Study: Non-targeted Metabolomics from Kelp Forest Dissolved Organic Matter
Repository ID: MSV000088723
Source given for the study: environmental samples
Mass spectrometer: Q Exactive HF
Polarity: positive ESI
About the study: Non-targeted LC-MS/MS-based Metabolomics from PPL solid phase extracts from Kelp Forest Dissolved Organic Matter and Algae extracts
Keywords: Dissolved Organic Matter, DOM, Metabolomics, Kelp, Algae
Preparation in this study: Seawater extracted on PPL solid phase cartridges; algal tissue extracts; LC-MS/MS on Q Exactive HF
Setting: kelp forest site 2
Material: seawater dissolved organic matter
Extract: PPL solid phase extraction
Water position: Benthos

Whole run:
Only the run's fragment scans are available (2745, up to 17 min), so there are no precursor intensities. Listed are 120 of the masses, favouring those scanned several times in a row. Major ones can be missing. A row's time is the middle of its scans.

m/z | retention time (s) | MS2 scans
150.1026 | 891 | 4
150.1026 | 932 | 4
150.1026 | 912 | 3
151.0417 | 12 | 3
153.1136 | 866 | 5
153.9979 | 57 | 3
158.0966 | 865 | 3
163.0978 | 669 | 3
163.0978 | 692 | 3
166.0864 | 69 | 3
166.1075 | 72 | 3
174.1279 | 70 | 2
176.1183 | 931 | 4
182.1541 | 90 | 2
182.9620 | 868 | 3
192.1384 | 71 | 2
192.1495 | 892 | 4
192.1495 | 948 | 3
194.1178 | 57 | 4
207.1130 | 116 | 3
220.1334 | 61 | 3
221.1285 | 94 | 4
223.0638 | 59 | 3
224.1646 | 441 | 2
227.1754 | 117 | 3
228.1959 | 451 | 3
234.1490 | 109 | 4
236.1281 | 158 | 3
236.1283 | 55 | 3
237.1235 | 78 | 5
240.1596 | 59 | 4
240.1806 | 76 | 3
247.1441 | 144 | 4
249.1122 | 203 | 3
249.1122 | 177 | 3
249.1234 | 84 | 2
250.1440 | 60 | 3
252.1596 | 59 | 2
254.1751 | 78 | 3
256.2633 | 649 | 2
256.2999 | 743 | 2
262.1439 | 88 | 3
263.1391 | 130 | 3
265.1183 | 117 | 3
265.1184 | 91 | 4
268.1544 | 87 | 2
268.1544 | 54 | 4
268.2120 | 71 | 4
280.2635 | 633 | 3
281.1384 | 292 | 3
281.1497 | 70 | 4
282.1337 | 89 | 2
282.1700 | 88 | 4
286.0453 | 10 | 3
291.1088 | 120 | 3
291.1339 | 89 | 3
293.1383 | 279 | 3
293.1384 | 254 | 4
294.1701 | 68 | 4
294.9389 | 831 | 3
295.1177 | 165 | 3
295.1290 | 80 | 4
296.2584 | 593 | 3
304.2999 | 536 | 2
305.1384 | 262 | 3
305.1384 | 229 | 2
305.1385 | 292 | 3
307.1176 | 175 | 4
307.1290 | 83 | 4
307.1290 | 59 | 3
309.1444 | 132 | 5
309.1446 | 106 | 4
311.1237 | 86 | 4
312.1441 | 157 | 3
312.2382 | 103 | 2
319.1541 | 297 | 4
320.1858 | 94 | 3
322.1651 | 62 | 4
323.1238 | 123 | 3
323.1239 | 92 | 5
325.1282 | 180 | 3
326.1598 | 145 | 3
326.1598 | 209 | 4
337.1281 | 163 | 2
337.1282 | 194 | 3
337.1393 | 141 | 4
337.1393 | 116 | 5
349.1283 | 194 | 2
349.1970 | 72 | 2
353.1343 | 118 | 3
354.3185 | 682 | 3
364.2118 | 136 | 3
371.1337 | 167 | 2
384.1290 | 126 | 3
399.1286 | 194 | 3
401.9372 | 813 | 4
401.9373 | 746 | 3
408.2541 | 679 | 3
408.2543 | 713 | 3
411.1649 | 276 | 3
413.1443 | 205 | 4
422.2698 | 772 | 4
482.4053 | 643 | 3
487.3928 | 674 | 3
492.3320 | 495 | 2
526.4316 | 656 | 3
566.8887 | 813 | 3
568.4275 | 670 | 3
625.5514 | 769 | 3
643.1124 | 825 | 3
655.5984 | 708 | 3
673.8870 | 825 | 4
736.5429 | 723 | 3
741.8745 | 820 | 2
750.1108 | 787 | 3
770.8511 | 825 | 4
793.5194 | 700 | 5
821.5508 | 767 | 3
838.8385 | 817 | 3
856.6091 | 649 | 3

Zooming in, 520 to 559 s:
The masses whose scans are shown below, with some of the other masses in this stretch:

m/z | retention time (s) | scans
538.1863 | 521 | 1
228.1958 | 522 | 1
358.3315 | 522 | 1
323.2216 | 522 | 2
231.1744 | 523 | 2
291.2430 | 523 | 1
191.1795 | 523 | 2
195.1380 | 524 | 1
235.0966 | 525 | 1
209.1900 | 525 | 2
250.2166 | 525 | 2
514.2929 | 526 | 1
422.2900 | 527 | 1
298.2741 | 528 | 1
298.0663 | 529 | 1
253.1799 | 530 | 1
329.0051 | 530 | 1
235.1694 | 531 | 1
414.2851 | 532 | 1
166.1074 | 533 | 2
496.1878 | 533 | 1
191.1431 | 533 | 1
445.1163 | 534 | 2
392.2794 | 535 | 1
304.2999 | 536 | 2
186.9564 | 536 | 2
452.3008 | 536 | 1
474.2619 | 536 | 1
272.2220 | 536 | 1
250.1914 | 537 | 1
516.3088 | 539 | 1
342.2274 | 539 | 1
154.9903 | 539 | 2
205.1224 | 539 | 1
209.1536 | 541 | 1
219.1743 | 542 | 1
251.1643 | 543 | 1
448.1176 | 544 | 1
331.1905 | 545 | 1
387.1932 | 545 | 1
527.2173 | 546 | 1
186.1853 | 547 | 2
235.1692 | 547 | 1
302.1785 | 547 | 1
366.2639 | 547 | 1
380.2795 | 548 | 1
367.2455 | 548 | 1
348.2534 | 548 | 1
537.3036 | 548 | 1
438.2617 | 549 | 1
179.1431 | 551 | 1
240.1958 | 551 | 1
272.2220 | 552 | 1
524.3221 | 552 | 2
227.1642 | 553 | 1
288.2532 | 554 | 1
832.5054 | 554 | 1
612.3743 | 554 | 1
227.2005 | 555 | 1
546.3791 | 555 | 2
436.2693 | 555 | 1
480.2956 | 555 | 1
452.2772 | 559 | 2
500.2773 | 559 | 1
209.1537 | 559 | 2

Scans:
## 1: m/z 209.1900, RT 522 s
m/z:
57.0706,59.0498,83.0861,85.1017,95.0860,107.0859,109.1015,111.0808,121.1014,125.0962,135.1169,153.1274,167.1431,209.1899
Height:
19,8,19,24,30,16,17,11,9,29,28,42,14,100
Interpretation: Composition C14H25O+; not identified further.
Assigned peaks: 57.0706 C4H9+; 59.0498 C3H7O+; 83.0861 C6H11+; 85.1017 C6H13+; 95.0860 C7H11+; 107.0859 C8H11+; 109.1015 C8H13+; 111.0808 C7H11O+ (loss of C7H14); 121.1014 C9H13+ (loss of C5H12O); 125.0962 C8H13O+ (loss of C6H12); 135.1169 C10H15+ (loss of C4H10O); 153.1274 C10H17O+ (loss of C4H8); 167.1431 C11H19O+ (loss of C3H6); 209.1899 precursor

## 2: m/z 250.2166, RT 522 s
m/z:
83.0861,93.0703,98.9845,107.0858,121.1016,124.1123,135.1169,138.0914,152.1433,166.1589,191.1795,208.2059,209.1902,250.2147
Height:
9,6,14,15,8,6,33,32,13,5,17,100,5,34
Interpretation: Composition C16H28NO+; not identified further.
Assigned peaks: 83.0861 C6H11+; 93.0703 C7H9+; 107.0858 C8H11+; 121.1016 C9H13+; 124.1123 C8H14N+; 135.1169 C10H15+; 138.0914 C8H12NO+; 152.1433 C10H18N+ (loss of C6H10O); 166.1589 C11H20N+ (loss of C5H8O); 191.1795 C14H23+ (loss of C2H5NO); 208.2059 C14H26N+ (loss of C2H2O); 209.1902 C14H25O+ (loss of C2H3N); 250.2147 precursor

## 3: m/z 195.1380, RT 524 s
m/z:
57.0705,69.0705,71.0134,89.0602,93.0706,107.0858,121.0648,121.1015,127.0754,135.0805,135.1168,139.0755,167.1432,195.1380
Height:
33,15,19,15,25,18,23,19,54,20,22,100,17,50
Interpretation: Composition C12H19O2+; not identified further.
Assigned peaks: 57.0705 C4H9+; 69.0705 C5H9+; 71.0134 C3H3O2+; 93.0706 C7H9+; 107.0858 C8H11+ (loss of C4H8O2); 121.0648 C8H9O+ (loss of C4H10O); 121.1015 C9H13+ (loss of C3H6O2); 127.0754 C7H11O2+ (loss of C5H8); 135.0805 C9H11O+ (loss of C3H8O); 135.1168 C10H15+ (loss of C2H4O2); 139.0755 C8H11O2+ (loss of C4H8); 167.1432 C11H19O+ (loss of CO); 195.1380 precursor

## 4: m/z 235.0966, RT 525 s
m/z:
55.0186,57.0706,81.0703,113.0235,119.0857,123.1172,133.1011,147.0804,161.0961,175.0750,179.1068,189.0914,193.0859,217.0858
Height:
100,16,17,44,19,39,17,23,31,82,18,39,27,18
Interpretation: Composition C13H15O4+; not identified further.
Assigned peaks: 55.0186 C3H3O+; 57.0706 C4H9+; 81.0703 C6H9+; 113.0235 C5H5O3+; 119.0857 C9H11+; 133.1011 C10H13+; 147.0804 C10H11O+ (loss of C3H4O3); 161.0961 C11H13O+ (loss of C2H2O3); 175.0750 C11H11O2+ (loss of C2H4O2); 179.1068 C11H15O2+ (loss of C2O2); 189.0914 C12H13O2+ (loss of CH2O2); 193.0859 C11H13O3+ (loss of C2H2O); 217.0858 C13H13O3+ (loss of H2O)

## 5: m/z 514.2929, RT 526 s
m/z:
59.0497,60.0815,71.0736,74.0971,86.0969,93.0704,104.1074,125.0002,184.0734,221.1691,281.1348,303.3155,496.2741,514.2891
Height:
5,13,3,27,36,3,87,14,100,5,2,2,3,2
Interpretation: Level 3: LPC 18:5 | C26H44NO7P | [M+H]+.
Assigned peaks: 59.0497 C3H7O+; 60.0815 C3H10N+; 74.0971 C4H12N+; 86.0969 C5H12N+; 104.1074 C5H14NO+; 125.0002 C2H6O4P+; 184.0734 C5H15NO4P+; 514.2891 precursor

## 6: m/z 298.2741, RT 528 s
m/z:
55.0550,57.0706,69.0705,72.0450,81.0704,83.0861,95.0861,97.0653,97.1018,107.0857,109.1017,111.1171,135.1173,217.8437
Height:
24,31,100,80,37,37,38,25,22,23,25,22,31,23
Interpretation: Composition C18H36NO2+; not identified further.
Assigned peaks: 55.0550 C4H7+; 57.0706 C4H9+; 69.0705 C5H9+; 72.0450 C3H6NO+; 81.0704 C6H9+; 83.0861 C6H11+; 95.0861 C7H11+; 97.0653 C6H9O+; 97.1018 C7H13+; 107.0857 C8H11+; 109.1017 C8H13+; 111.1171 C8H15+; 135.1173 C10H15+

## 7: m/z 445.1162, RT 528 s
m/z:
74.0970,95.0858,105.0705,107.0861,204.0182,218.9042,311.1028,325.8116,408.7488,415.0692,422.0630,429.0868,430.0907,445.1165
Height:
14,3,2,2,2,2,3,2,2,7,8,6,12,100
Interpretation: By mass alone: 107.0861 C8H11+, 105.0705 C8H9+, 95.0858 C7H11+, 74.0970 C4H12N+. Formula: undetermined. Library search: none.

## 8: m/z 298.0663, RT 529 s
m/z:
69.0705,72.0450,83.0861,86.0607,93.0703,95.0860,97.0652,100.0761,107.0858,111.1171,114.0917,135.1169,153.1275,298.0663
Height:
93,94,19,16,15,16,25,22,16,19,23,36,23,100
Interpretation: Formula C14H16ClNO2S ([M+H]+), rings plus double bonds: 7. No structure assigned.
Assigned peaks: 69.0705 C5H9+; 72.0450 C3H6NO+; 83.0861 C6H11+; 86.0607 C4H8NO+; 93.0703 C7H9+; 95.0860 C7H11+; 97.0652 C6H9O+; 100.0761 C5H10NO+; 107.0858 C8H11+; 111.1171 C8H15+; 114.0917 C6H12NO+; 135.1169 C10H15+; 298.0663 precursor

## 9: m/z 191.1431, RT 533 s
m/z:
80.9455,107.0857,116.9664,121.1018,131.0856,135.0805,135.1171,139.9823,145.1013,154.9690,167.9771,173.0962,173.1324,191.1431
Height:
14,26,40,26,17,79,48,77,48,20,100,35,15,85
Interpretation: Composition C13H19O+; not identified further.
Assigned peaks: 107.0857 C8H11+ (loss of C5H8O); 121.1018 C9H13+ (loss of C4H6O); 131.0856 C10H11+ (loss of C3H8O); 135.0805 C9H11O+ (loss of C4H8); 135.1171 C10H15+ (loss of C3H4O); 145.1013 C11H13+ (loss of C2H6O); 173.1324 C13H17+ (loss of H2O); 191.1431 precursor

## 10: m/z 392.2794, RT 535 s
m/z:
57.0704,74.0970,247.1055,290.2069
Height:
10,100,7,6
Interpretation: Tentative composition C23H38NO4+.
Assigned peaks: 57.0704 C4H9+; 74.0970 C4H12N+
Chance of each structure for C23H37NO4 [M+H]+: methyl 4-[11-(butylamino)-11-oxoundecoxy]benzoate, CCCCNC(=O)CCCCCCCCCCOc1ccc(C(=O)OC)cc1: 0.47; other: 0.53

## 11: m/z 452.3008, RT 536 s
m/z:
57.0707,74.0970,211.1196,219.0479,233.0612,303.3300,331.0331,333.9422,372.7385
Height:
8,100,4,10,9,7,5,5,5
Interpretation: Tentative composition C25H42NO6+.
Assigned peaks: 57.0707 C4H9+; 74.0970 C4H12N+

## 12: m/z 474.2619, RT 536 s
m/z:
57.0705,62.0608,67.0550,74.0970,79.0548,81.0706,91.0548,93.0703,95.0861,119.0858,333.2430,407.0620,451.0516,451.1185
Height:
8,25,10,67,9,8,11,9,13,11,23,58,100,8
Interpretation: Tentative composition C23H41NO7P+. Class: Glycerophospholipids. A better scan would help confirm this.
Assigned peaks: 57.0705 C4H9+; 62.0608 C2H8NO+; 67.0550 C5H7+; 74.0970 C4H12N+; 79.0548 C6H7+; 81.0706 C6H9+; 91.0548 C7H7+; 93.0703 C7H9+; 95.0861 C7H11+; 119.0858 C9H11+; 333.2430 C21H33O3+

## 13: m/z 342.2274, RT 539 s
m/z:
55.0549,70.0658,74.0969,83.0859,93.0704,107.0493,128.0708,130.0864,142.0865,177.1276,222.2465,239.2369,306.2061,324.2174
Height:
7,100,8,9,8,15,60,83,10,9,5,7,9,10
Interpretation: Ion C18H32NO5+, likely [M+H]+ of C18H31NO5; structure open. Class: Carboxylic acids and derivatives.
Assigned peaks: 55.0549 C4H7+; 70.0658 C4H8N+; 74.0969 C4H12N+; 83.0859 C6H11+; 93.0704 C7H9+; 107.0493 C7H7O+; 128.0708 C6H10NO2+; 130.0864 C6H12NO2+; 142.0865 C7H12NO2+; 177.1276 C12H17O+; 239.2369 C16H31O+; 324.2174 C18H30NO4+ (loss of H2O)

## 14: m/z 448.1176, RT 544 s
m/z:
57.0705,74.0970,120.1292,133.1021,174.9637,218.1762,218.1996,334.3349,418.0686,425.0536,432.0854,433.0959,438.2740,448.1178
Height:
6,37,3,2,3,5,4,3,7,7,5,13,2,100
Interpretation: By mass alone: 133.1021 C10H13+, 74.0970 C4H12N+, 57.0705 C4H9+. Formula candidates: C28H18NO5+ 0.21. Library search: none.

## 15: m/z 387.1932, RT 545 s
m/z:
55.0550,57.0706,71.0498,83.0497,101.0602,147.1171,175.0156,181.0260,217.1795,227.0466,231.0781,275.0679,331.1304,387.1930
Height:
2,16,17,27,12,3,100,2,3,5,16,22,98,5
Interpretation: Composition C21H32KO4+; not identified further. Another ion of the same compound would help confirm this.
Assigned peaks: 57.0706 C4H9+; 71.0498 C4H7O+; 83.0497 C5H7O+; 101.0602 C5H9O2+; 175.0156 C8H8KO2+; 231.0781 C12H16KO2+; 387.1930 precursor

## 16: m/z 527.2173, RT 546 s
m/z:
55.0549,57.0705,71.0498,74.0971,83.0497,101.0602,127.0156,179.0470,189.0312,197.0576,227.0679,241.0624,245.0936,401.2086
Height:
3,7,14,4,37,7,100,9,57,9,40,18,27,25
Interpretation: Ion C22H41O10P2+, likely [M+H]+ of C22H40O10P2; structure open.
Assigned peaks: 57.0705 C4H9+; 71.0498 C4H7O+; 83.0497 C5H7O+; 101.0602 C5H9O2+; 127.0156 C2H8O4P+; 179.0470 C6H12O4P+; 189.0312 C7H10O4P+; 197.0576 C6H14O5P+; 227.0679 C7H16O6P+; 241.0624 C11H14O4P+; 245.0936 C11H18O4P+
Chance of each structure for C22H40O10P2 [M+H]+: COP(=O)(OC)OCC(CO)(CO)COP(=O)(OC)Oc1ccc(C(C)(C)C)cc1C(C)(C)C (in silico): 0.13; COP(=O)(OC)OCC(CO)(CO)COP(=O)(OC)Oc1c(C(C)(C)C)cccc1C(C)(C)C (in silico): 0.04; other: 0.83

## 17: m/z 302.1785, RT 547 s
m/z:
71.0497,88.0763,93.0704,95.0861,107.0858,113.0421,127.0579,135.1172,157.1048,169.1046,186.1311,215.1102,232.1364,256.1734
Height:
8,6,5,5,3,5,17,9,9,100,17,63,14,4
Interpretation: Ion C15H28NO3S+, likely [M+H]+ of C15H27NO3S; structure open. Class: Carboxylic acids and derivatives.
Assigned peaks: 71.0497 C4H7O+; 88.0763 C4H10NO+; 93.0704 C7H9+; 95.0861 C7H11+; 113.0421 C6H9S+; 127.0579 C7H11S+; 135.1172 C10H15+; 157.1048 C9H17S+; 169.1046 C10H17S+; 186.1311 C10H20NS+; 215.1102 C11H19O2S+ (loss of C4H9NO); 232.1364 C11H22NO2S+ (loss of C4H6O)

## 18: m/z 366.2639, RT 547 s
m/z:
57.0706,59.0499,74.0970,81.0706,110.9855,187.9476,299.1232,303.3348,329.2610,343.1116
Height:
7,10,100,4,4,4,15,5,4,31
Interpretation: Composition C21H36NO4+; not identified further.
Assigned peaks: 57.0706 C4H9+; 59.0499 C3H7O+; 74.0970 C4H12N+

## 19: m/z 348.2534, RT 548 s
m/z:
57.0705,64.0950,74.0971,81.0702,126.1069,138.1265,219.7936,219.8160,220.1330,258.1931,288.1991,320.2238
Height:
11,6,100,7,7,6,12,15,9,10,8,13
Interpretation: Composition C21H34NO3+; not identified further.
Assigned peaks: 57.0705 C4H9+; 74.0971 C4H12N+; 81.0702 C6H9+; 220.1330 C13H18NO2+; 320.2238 C19H30NO3+ (loss of C2H4)

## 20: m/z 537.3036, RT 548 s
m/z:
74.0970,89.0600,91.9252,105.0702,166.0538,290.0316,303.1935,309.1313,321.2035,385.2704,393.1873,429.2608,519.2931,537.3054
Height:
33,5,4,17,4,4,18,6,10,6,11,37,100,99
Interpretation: Ion C27H46NaO9+, likely [M+Na]+ of C27H46O9; structure open.
Assigned peaks: 89.0600 C4H9O2+; 105.0702 C8H9+; 303.1935 C17H28NaO3+; 309.1313 C14H22NaO6+; 519.2931 C27H44NaO8+ (loss of H2O); 537.3054 precursor

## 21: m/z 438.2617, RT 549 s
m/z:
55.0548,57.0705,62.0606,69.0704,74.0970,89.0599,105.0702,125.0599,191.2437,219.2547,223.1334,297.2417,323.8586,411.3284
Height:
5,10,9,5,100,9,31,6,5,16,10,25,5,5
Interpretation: Tentatively the lipid LPE 15:1 (C20H40NO7P, [M+H]+). A better scan would help confirm this.
Assigned peaks: 55.0548 C4H7+; 57.0705 C4H9+; 62.0606 C2H8NO+; 69.0704 C5H9+; 74.0970 C4H12N+; 89.0599 C4H9O2+; 105.0702 C8H9+; 125.0599 C7H9O2+; 223.1334 C13H19O3+

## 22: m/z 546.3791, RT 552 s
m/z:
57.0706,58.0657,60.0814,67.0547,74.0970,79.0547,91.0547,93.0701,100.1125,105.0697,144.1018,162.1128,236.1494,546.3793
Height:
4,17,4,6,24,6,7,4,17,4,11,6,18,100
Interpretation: LDGTS 22:6, C32H51NO6, [M+H]+; lyso-DGTS or lyso-DGTA betaine lipid by its class-specific fragments.
Assigned peaks: 57.0706 C4H9+; 58.0657 C3H8N+; 67.0547 C5H7+; 74.0970 C4H12N+; 79.0547 C6H7+; 91.0547 C7H7+; 93.0701 C7H9+; 100.1125 C6H14N+; 105.0697 C8H9+; 144.1018 C7H14NO2+; 162.1128 C7H16NO3+; 236.1494 C10H22NO5+; 546.3793 precursor

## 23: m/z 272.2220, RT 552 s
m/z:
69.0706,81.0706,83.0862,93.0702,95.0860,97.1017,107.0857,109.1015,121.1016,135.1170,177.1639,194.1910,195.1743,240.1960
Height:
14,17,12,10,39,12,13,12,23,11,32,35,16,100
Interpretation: Ion C15H30NO3+, likely [M+H]+ of C15H29NO3; structure open.
Assigned peaks: 69.0706 C5H9+; 81.0706 C6H9+; 83.0862 C6H11+; 93.0702 C7H9+; 95.0860 C7H11+; 97.1017 C7H13+; 107.0857 C8H11+; 109.1015 C8H13+; 121.1016 C9H13+; 135.1170 C10H15+; 177.1639 C13H21+; 194.1910 C13H24N+ (loss of C2H6O3); 195.1743 C13H23O+ (loss of C2H7NO2); 240.1960 C14H26NO2+ (loss of CH4O)

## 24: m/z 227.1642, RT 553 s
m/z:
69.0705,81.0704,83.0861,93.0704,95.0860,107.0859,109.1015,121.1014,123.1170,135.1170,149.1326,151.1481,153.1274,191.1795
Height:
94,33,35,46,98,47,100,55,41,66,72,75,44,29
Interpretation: Composition C13H23O3+; not identified further.
Assigned peaks: 69.0705 C5H9+; 81.0704 C6H9+; 83.0861 C6H11+; 93.0704 C7H9+; 95.0860 C7H11+; 107.0859 C8H11+; 109.1015 C8H13+; 121.1014 C9H13+; 123.1170 C9H15+; 135.1170 C10H15+ (loss of C3H8O3); 149.1326 C11H17+ (loss of C2H6O3); 151.1481 C11H19+ (loss of C2H4O3); 153.1274 C10H17O+ (loss of C3H6O2)

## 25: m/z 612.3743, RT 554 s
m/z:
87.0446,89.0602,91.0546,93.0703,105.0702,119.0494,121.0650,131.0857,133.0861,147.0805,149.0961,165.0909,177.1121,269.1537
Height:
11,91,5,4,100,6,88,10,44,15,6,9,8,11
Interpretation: Ion C32H54NO10+, likely [M+NH4]+ of C32H50O10; structure open.
Assigned peaks: 87.0446 C4H7O2+; 89.0602 C4H9O2+; 91.0546 C7H7+; 93.0703 C7H9+; 105.0702 C8H9+; 119.0494 C8H7O+; 121.0650 C8H9O+; 131.0857 C10H11+; 133.0861 C6H13O3+; 147.0805 C10H11O+; 149.0961 C10H13O+; 165.0909 C10H13O2+; 177.1121 C8H17O4+; 269.1537 C18H21O2+
Chance of each structure for C32H50O10 [M+NH4]+: CC(c1ccccc1)c1ccc(OCCOCCOCCOCCOCCOCCOCCOCCOCCO)cc1 (in silico): 0.09; OCCOCCOCCOCCOCCOCCOCCOCCOCCOc1ccccc1CCc1ccccc1 (in silico): 0.03; other: 0.88

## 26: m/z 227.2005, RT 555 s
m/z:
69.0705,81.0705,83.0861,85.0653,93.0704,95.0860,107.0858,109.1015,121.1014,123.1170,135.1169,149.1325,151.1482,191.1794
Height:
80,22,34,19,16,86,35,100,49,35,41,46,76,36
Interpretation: Composition C14H27O2+; not identified further.
Assigned peaks: 69.0705 C5H9+; 81.0705 C6H9+; 83.0861 C6H11+; 85.0653 C5H9O+; 93.0704 C7H9+; 95.0860 C7H11+; 107.0858 C8H11+; 109.1015 C8H13+; 121.1014 C9H13+; 123.1170 C9H15+; 149.1325 C11H17+; 151.1482 C11H19+ (loss of C3H8O2); 191.1794 C14H23+ (loss of 2 H2O)

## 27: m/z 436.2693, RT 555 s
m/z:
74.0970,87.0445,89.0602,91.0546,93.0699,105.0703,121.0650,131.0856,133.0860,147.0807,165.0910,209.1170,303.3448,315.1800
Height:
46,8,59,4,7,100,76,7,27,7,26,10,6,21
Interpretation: Composition C24H38NO6+; not identified further.
Assigned peaks: 87.0445 C4H7O2+; 91.0546 C7H7+; 93.0699 C7H9+; 105.0703 C8H9+; 121.0650 C8H9O+; 131.0856 C10H11+; 147.0807 C10H11O+; 165.0910 C10H13O2+; 209.1170 C12H17O3+

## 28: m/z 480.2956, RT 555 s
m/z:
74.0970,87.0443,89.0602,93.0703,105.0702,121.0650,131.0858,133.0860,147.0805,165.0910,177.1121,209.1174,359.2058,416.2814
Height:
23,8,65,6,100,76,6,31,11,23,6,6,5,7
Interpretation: Composition C26H42NO7+; not identified further.
Assigned peaks: 87.0443 C4H7O2+; 93.0703 C7H9+; 105.0702 C8H9+; 121.0650 C8H9O+; 131.0858 C10H11+; 147.0805 C10H11O+; 165.0910 C10H13O2+; 209.1174 C12H17O3+; 416.2814 C25H38NO4+ (loss of CH2O2 + H2O)

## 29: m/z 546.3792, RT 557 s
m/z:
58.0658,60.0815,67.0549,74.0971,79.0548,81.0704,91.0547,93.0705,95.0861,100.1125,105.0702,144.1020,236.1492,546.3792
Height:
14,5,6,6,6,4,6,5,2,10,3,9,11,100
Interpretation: Fragments are those of a lyso-DGTS or lyso-DGTA betaine lipid. Mass fits LDGTS 22:6, C32H51NO6, as [M+H]+.
Assigned peaks: 58.0658 C3H8N+; 67.0549 C5H7+; 74.0971 C4H12N+; 79.0548 C6H7+; 81.0704 C6H9+; 91.0547 C7H7+; 93.0705 C7H9+; 95.0861 C7H11+; 100.1125 C6H14N+; 105.0702 C8H9+; 144.1020 C7H14NO2+; 236.1492 C10H22NO5+; 546.3792 precursor

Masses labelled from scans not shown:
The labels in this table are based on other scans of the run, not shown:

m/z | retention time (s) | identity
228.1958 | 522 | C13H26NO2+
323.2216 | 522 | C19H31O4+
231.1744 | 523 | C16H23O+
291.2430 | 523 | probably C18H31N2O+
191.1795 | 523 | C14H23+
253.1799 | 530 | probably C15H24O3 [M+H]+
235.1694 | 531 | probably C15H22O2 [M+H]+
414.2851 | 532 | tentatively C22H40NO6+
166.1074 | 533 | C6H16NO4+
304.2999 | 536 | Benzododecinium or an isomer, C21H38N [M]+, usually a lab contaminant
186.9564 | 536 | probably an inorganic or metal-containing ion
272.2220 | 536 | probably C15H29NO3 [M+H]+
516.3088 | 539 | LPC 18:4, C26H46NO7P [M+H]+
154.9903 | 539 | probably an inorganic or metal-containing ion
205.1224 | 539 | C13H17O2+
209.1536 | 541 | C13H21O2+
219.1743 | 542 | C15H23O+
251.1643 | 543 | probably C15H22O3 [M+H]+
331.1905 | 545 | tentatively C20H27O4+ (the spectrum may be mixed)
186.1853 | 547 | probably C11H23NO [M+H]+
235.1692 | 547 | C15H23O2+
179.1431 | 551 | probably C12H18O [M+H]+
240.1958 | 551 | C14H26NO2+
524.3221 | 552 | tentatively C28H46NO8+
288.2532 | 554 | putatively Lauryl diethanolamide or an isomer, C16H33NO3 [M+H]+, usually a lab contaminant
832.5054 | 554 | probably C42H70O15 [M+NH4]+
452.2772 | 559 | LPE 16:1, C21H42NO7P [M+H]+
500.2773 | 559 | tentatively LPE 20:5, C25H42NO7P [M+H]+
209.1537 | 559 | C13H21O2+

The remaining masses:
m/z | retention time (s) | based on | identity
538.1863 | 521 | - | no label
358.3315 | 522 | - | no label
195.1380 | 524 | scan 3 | C12H19O2+
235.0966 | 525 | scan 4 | C13H15O4+
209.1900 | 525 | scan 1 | C14H25O+
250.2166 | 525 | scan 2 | C16H28NO+
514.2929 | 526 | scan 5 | LPC 18:5, C26H44NO7P [M+H]+
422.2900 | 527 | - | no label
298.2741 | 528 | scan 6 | C18H36NO2+
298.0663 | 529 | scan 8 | probably C14H16ClNO2S [M+H]+
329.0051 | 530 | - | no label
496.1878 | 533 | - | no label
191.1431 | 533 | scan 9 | C13H19O+
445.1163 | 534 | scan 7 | no label
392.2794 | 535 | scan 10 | tentatively C23H38NO4+
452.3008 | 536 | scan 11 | tentatively C25H42NO6+
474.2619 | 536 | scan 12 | tentatively C23H41NO7P+
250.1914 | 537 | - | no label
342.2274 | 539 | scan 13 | probably C18H31NO5 [M+H]+
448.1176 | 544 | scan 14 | no label
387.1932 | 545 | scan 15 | probably C21H32KO4+
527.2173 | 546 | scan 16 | probably C22H40O10P2 [M+H]+
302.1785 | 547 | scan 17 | probably C15H27NO3S [M+H]+
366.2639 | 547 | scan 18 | C21H36NO4+
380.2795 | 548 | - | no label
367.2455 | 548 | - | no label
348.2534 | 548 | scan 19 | C21H34NO3+
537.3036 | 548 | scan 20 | probably C27H46O9 [M+Na]+
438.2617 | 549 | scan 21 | tentatively LPE 15:1, C20H40NO7P [M+H]+
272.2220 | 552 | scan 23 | probably C15H29NO3 [M+H]+
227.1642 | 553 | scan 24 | C13H23O3+
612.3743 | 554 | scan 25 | probably C32H50O10 [M+NH4]+
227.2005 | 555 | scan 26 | C14H27O2+
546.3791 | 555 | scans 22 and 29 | LDGTS 22:6, C32H51NO6 [M+H]+
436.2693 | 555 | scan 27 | C24H38NO6+
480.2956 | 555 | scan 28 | C26H42NO7+